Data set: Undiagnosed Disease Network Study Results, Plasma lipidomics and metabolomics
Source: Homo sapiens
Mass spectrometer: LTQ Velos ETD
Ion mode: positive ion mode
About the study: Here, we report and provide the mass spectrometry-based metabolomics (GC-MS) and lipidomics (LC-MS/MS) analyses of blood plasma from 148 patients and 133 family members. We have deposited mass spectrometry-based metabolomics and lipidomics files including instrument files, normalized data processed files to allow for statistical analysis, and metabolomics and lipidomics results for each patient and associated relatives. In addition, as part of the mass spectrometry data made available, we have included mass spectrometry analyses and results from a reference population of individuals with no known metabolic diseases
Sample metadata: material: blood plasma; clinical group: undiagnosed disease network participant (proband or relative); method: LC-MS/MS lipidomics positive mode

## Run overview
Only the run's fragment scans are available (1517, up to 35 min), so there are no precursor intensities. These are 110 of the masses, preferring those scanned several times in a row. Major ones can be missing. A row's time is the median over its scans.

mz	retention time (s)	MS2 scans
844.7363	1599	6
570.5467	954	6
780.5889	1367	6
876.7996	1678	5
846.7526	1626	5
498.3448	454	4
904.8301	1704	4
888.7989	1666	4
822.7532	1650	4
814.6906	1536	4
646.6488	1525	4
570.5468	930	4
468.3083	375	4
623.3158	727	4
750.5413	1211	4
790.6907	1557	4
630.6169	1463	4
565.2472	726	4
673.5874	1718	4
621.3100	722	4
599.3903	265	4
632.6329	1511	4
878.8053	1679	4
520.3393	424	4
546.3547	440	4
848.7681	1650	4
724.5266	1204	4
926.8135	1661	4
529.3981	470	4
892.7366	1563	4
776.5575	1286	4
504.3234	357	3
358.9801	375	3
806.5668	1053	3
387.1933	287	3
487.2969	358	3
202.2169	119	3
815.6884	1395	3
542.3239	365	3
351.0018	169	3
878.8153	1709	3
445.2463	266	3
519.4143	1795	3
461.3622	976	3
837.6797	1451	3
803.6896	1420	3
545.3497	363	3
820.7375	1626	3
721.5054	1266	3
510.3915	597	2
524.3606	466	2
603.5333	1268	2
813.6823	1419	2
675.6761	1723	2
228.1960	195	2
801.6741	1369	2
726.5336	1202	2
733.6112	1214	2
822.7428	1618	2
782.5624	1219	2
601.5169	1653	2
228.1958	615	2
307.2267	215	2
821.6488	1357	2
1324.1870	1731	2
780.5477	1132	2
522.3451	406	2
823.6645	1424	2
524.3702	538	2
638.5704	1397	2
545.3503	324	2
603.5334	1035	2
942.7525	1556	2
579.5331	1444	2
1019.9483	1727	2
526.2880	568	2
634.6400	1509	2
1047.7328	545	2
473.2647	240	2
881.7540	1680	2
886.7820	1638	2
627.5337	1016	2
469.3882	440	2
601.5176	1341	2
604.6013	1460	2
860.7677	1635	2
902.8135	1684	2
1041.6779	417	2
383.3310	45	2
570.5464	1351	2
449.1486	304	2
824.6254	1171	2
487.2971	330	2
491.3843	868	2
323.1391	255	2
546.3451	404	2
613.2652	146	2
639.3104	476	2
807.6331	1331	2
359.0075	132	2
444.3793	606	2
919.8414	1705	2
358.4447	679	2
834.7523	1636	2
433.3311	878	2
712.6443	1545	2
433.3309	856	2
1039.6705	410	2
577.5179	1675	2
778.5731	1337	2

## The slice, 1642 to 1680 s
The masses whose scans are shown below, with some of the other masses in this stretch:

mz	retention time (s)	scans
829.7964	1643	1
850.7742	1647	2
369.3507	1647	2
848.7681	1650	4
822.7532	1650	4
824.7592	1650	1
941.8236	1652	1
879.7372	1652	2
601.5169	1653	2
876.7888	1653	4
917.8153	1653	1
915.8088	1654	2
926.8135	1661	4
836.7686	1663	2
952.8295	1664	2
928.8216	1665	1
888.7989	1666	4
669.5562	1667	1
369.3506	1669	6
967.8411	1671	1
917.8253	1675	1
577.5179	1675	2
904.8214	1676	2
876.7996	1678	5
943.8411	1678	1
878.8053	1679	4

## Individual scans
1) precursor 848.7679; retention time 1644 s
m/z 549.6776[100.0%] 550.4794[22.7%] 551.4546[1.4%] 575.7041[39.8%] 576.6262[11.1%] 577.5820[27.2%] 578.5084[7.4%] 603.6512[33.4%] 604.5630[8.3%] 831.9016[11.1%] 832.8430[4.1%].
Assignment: Composition C53H102NO6+; not identified further. A better scan would help confirm this.

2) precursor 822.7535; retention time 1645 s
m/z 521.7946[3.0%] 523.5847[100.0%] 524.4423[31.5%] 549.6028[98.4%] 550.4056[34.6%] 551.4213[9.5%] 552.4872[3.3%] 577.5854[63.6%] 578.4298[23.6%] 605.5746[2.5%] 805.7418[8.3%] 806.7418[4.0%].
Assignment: Tentative composition C51H100NO6+.

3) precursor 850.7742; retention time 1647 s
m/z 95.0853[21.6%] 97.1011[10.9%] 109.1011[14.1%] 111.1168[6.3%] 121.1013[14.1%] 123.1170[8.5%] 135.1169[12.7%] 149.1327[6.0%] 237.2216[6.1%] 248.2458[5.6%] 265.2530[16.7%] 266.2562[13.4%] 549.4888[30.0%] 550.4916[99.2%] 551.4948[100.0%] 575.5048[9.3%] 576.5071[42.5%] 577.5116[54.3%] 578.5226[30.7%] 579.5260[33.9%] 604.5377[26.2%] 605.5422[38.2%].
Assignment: Composition C53H102NO6+; not identified further. What was isolated is the M+2 isotope of that ion.

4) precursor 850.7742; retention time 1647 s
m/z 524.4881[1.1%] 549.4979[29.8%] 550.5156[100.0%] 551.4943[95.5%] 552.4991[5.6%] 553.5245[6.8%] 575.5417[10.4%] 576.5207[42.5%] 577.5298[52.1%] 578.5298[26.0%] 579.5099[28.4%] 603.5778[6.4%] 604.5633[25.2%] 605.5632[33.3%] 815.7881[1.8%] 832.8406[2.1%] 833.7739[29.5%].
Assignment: Tentative composition C53H102NO6+. What was isolated is the M+2 isotope of that ion.

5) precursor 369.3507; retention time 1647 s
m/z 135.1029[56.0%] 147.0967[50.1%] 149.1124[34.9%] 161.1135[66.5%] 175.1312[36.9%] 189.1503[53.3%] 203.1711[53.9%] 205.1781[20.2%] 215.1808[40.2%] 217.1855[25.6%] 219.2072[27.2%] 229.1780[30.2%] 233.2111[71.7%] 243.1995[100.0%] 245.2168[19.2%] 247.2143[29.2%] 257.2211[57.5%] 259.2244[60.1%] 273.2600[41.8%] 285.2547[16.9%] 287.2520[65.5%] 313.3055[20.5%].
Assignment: Composition C27H45+; not identified further. A better scan would help confirm this. Some main peaks are unassigned, so the spectrum may be mixed.

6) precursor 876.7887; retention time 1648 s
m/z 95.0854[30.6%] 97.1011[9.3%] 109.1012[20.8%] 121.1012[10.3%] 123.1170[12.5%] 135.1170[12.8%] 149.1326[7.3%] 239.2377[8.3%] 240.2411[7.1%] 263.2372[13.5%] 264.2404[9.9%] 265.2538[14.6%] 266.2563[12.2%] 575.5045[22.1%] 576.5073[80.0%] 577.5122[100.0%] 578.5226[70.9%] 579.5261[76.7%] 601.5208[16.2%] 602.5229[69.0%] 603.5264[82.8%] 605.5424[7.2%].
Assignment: Tentative composition C55H104NO6+. What was isolated is the M+2 isotope of that ion.

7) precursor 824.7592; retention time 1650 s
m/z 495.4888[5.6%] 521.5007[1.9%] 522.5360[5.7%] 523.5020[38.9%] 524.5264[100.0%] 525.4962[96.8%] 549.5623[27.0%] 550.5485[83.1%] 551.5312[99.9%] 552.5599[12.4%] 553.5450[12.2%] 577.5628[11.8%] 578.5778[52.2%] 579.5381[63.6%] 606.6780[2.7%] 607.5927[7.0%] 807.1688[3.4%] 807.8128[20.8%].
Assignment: Tentative composition C51H100NO6+. What was isolated is the M+2 isotope of that ion.

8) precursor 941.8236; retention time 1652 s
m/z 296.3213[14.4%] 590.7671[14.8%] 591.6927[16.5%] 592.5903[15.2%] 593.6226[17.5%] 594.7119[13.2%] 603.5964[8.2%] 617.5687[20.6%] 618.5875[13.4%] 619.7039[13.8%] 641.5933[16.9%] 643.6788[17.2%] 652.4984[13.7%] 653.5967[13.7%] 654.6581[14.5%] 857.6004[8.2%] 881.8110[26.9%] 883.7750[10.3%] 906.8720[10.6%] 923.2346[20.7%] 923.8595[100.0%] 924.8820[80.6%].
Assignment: Composition C59H109N2O6+; not identified further. This ion alone may not settle the call.

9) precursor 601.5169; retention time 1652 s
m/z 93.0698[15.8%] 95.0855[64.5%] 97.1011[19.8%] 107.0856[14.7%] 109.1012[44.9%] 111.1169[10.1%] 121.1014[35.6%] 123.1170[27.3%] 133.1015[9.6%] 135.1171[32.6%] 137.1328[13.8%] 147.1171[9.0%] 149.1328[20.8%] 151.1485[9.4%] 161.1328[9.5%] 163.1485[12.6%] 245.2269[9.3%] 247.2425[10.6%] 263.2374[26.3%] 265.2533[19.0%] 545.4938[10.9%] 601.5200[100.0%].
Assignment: C39H69O4+; most likely C39H70O5 as [M+H-H2O]+. No structure assigned.
Annotated peaks:
m/z 601.5200 C39H69O4+ (precursor)
m/z 545.4938 C36H65O3+
m/z 265.2533 C18H33O+
m/z 263.2374 C18H31O+
m/z 247.2425 C18H31+
m/z 245.2269 C18H29+
m/z 163.1485 C12H19+
m/z 161.1328 C12H17+
m/z 151.1485 C11H19+
m/z 149.1328 C11H17+
m/z 147.1171 C11H15+
m/z 137.1328 C10H17+
m/z 135.1171 C10H15+
m/z 133.1015 C10H13+
m/z 123.1170 C9H15+
m/z 121.1014 C9H13+
m/z 111.1169 C8H15+
m/z 109.1012 C8H13+
m/z 107.0856 C8H11+
m/z 97.1011 C7H13+
m/z 95.0855 C7H11+
m/z 93.0698 C7H9+

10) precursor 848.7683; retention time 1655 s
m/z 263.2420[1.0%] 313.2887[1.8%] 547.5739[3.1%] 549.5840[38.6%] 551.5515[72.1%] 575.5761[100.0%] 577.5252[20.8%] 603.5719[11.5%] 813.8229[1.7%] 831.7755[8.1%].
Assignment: Tentative composition C53H102NO6+. A better scan would help confirm this.
Annotated peaks:
m/z 603.5719 C40H75O3+
m/z 575.5761 C39H75O2+

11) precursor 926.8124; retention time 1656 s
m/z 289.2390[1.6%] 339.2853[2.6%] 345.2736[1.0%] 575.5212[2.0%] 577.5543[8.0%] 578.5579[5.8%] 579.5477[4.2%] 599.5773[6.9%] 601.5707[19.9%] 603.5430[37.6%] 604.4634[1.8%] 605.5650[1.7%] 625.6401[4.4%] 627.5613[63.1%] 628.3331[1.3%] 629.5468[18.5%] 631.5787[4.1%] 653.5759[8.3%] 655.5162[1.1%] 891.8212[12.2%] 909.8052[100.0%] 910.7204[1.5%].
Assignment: Tentative composition C59H108NO6+.

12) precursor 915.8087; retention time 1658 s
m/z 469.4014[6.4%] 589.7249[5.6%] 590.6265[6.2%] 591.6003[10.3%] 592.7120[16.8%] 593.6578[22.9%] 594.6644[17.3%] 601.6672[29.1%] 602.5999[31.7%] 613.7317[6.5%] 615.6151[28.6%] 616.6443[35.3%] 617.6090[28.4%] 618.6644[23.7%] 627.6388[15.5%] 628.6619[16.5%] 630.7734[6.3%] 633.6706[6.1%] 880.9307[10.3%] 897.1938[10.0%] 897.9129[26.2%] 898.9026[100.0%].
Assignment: Tentative composition C57H107N2O6+. This ion alone may not settle the call.

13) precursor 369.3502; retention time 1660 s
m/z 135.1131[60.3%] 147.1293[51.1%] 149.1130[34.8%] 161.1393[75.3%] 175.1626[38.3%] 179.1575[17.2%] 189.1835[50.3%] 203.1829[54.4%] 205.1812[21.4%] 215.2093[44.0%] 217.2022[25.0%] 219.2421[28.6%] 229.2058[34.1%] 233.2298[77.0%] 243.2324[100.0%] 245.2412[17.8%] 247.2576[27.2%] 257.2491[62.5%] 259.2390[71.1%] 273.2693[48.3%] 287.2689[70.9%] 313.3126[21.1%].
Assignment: Composition C27H45+; not identified further. A better scan would help confirm this. Some main peaks are unassigned, so the spectrum may be mixed.

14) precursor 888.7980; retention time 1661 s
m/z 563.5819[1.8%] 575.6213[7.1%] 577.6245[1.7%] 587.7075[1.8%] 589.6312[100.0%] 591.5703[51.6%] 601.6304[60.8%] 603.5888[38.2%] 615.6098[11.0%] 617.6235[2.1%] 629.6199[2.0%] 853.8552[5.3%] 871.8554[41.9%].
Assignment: Tentative composition C56H106NO6+.
Annotated peaks:
m/z 615.6098 C42H79O2+
m/z 601.6304 C42H81O+
m/z 591.5703 C39H75O3+
m/z 589.6312 C41H81O+

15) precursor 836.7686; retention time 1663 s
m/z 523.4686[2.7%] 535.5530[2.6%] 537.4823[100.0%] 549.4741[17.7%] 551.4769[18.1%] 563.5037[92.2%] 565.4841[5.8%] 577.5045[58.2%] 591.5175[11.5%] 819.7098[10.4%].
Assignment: Composition C52H102NO6+; not identified further.
Annotated peaks:
m/z 577.5045 C36H67NO4+•
m/z 565.4841 C35H65O5+
m/z 563.5037 C36H67O4+
m/z 549.4741 C34H63NO4+•

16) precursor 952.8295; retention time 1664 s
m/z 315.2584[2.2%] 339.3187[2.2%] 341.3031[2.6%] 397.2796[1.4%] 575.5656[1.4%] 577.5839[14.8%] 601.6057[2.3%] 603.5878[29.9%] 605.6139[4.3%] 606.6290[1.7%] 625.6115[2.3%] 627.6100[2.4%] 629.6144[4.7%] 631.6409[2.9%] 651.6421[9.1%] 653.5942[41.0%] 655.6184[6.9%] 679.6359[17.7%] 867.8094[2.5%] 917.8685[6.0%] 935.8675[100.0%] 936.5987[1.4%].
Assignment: Composition C61H110NO6+; not identified further. A better scan would help confirm this.

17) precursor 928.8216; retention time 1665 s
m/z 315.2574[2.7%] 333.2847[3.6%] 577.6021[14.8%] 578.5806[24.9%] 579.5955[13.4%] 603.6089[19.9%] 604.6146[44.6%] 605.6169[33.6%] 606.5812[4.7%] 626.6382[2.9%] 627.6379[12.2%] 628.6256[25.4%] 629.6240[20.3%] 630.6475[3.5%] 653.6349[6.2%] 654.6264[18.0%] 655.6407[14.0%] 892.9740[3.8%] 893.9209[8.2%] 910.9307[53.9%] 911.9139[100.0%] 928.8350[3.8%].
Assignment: Composition C59H108NO6+; not identified further. What was isolated is the M+2 isotope of that ion.

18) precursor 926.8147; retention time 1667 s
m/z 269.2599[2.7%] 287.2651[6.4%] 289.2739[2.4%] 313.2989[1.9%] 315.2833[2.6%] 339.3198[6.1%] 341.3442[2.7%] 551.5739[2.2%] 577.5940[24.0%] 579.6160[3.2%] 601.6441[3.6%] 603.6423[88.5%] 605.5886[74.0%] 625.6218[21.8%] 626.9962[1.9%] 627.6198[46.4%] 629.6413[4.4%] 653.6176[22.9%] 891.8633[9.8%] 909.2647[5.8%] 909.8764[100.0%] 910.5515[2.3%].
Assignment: Tentative composition C59H108NO6+.

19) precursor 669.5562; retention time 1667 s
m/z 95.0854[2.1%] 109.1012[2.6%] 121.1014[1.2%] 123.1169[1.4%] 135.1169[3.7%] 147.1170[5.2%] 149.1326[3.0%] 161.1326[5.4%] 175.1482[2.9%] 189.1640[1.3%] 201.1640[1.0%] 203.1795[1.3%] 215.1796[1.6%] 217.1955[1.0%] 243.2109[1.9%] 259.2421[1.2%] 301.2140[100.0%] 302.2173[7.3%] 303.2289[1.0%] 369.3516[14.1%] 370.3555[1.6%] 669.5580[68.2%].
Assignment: A weak lead: CE 18:3, C45H74O2, [M+Na]+.
Annotated peaks:
m/z 669.5580 C45H74NaO2+ (precursor)
m/z 369.3516 C27H45+
m/z 301.2140 C18H30NaO2+
m/z 161.1326 C12H17+
m/z 147.1170 C11H15+

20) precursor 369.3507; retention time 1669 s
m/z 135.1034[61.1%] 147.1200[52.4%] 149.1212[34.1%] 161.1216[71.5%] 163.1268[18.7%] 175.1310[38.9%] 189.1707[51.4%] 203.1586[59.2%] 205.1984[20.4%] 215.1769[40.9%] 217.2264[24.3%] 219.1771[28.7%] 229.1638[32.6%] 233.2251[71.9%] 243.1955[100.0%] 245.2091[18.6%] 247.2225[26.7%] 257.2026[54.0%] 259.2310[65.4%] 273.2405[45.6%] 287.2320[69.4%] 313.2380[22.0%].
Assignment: Tentative composition C27H45+. A better scan would help confirm this. Some main peaks are unassigned, so the spectrum may be mixed.

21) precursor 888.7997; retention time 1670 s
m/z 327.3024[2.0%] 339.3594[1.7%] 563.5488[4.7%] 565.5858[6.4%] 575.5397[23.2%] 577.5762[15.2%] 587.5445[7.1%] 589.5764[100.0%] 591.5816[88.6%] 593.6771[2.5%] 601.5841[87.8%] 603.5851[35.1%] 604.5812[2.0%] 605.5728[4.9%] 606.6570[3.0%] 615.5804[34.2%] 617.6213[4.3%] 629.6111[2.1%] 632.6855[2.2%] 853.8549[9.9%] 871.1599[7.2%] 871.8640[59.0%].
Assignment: Tentative composition C56H106NO6+.

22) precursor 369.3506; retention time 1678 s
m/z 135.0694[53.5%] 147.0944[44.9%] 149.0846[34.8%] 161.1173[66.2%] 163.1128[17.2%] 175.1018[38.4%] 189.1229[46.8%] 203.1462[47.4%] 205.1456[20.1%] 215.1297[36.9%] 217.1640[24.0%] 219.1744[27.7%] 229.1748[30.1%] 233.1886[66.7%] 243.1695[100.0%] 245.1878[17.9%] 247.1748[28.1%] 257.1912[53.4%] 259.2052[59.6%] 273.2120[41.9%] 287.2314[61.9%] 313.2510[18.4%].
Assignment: Composition C27H45+; not identified further. A better scan would help confirm this. Some main peaks are unassigned, so the spectrum may be mixed.

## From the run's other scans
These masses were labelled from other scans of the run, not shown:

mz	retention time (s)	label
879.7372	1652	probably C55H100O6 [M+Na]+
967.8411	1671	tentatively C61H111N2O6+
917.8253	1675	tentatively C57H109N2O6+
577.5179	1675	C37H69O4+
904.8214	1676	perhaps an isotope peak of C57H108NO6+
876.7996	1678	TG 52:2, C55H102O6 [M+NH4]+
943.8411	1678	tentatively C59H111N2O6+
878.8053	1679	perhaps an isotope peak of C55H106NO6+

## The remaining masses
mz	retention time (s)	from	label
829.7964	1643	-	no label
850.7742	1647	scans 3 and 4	perhaps an isotope peak of C53H102NO6+
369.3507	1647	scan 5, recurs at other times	probably C27H45+ (the spectrum may be mixed) (perhaps background, or a peak's tail)
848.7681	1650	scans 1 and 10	probably C53H102NO6+
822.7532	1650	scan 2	tentatively C51H100NO6+
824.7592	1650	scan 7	perhaps an isotope peak of C51H100NO6+
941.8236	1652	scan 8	probably C59H109N2O6+
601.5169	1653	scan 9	probably C39H70O5 [M+H-H2O]+
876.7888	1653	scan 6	perhaps an isotope peak of C55H104NO6+
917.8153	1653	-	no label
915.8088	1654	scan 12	tentatively C57H107N2O6+
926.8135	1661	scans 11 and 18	tentatively C59H108NO6+
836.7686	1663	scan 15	C52H102NO6+
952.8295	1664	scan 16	probably C61H110NO6+
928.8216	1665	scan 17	perhaps an isotope peak of C59H108NO6+
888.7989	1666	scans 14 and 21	tentatively C56H106NO6+
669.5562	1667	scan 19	tentatively CE 18:3, C45H74O2 [M+Na]+
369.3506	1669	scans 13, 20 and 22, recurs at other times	probably C27H45+ (the spectrum may be mixed) (perhaps background, or a peak's tail)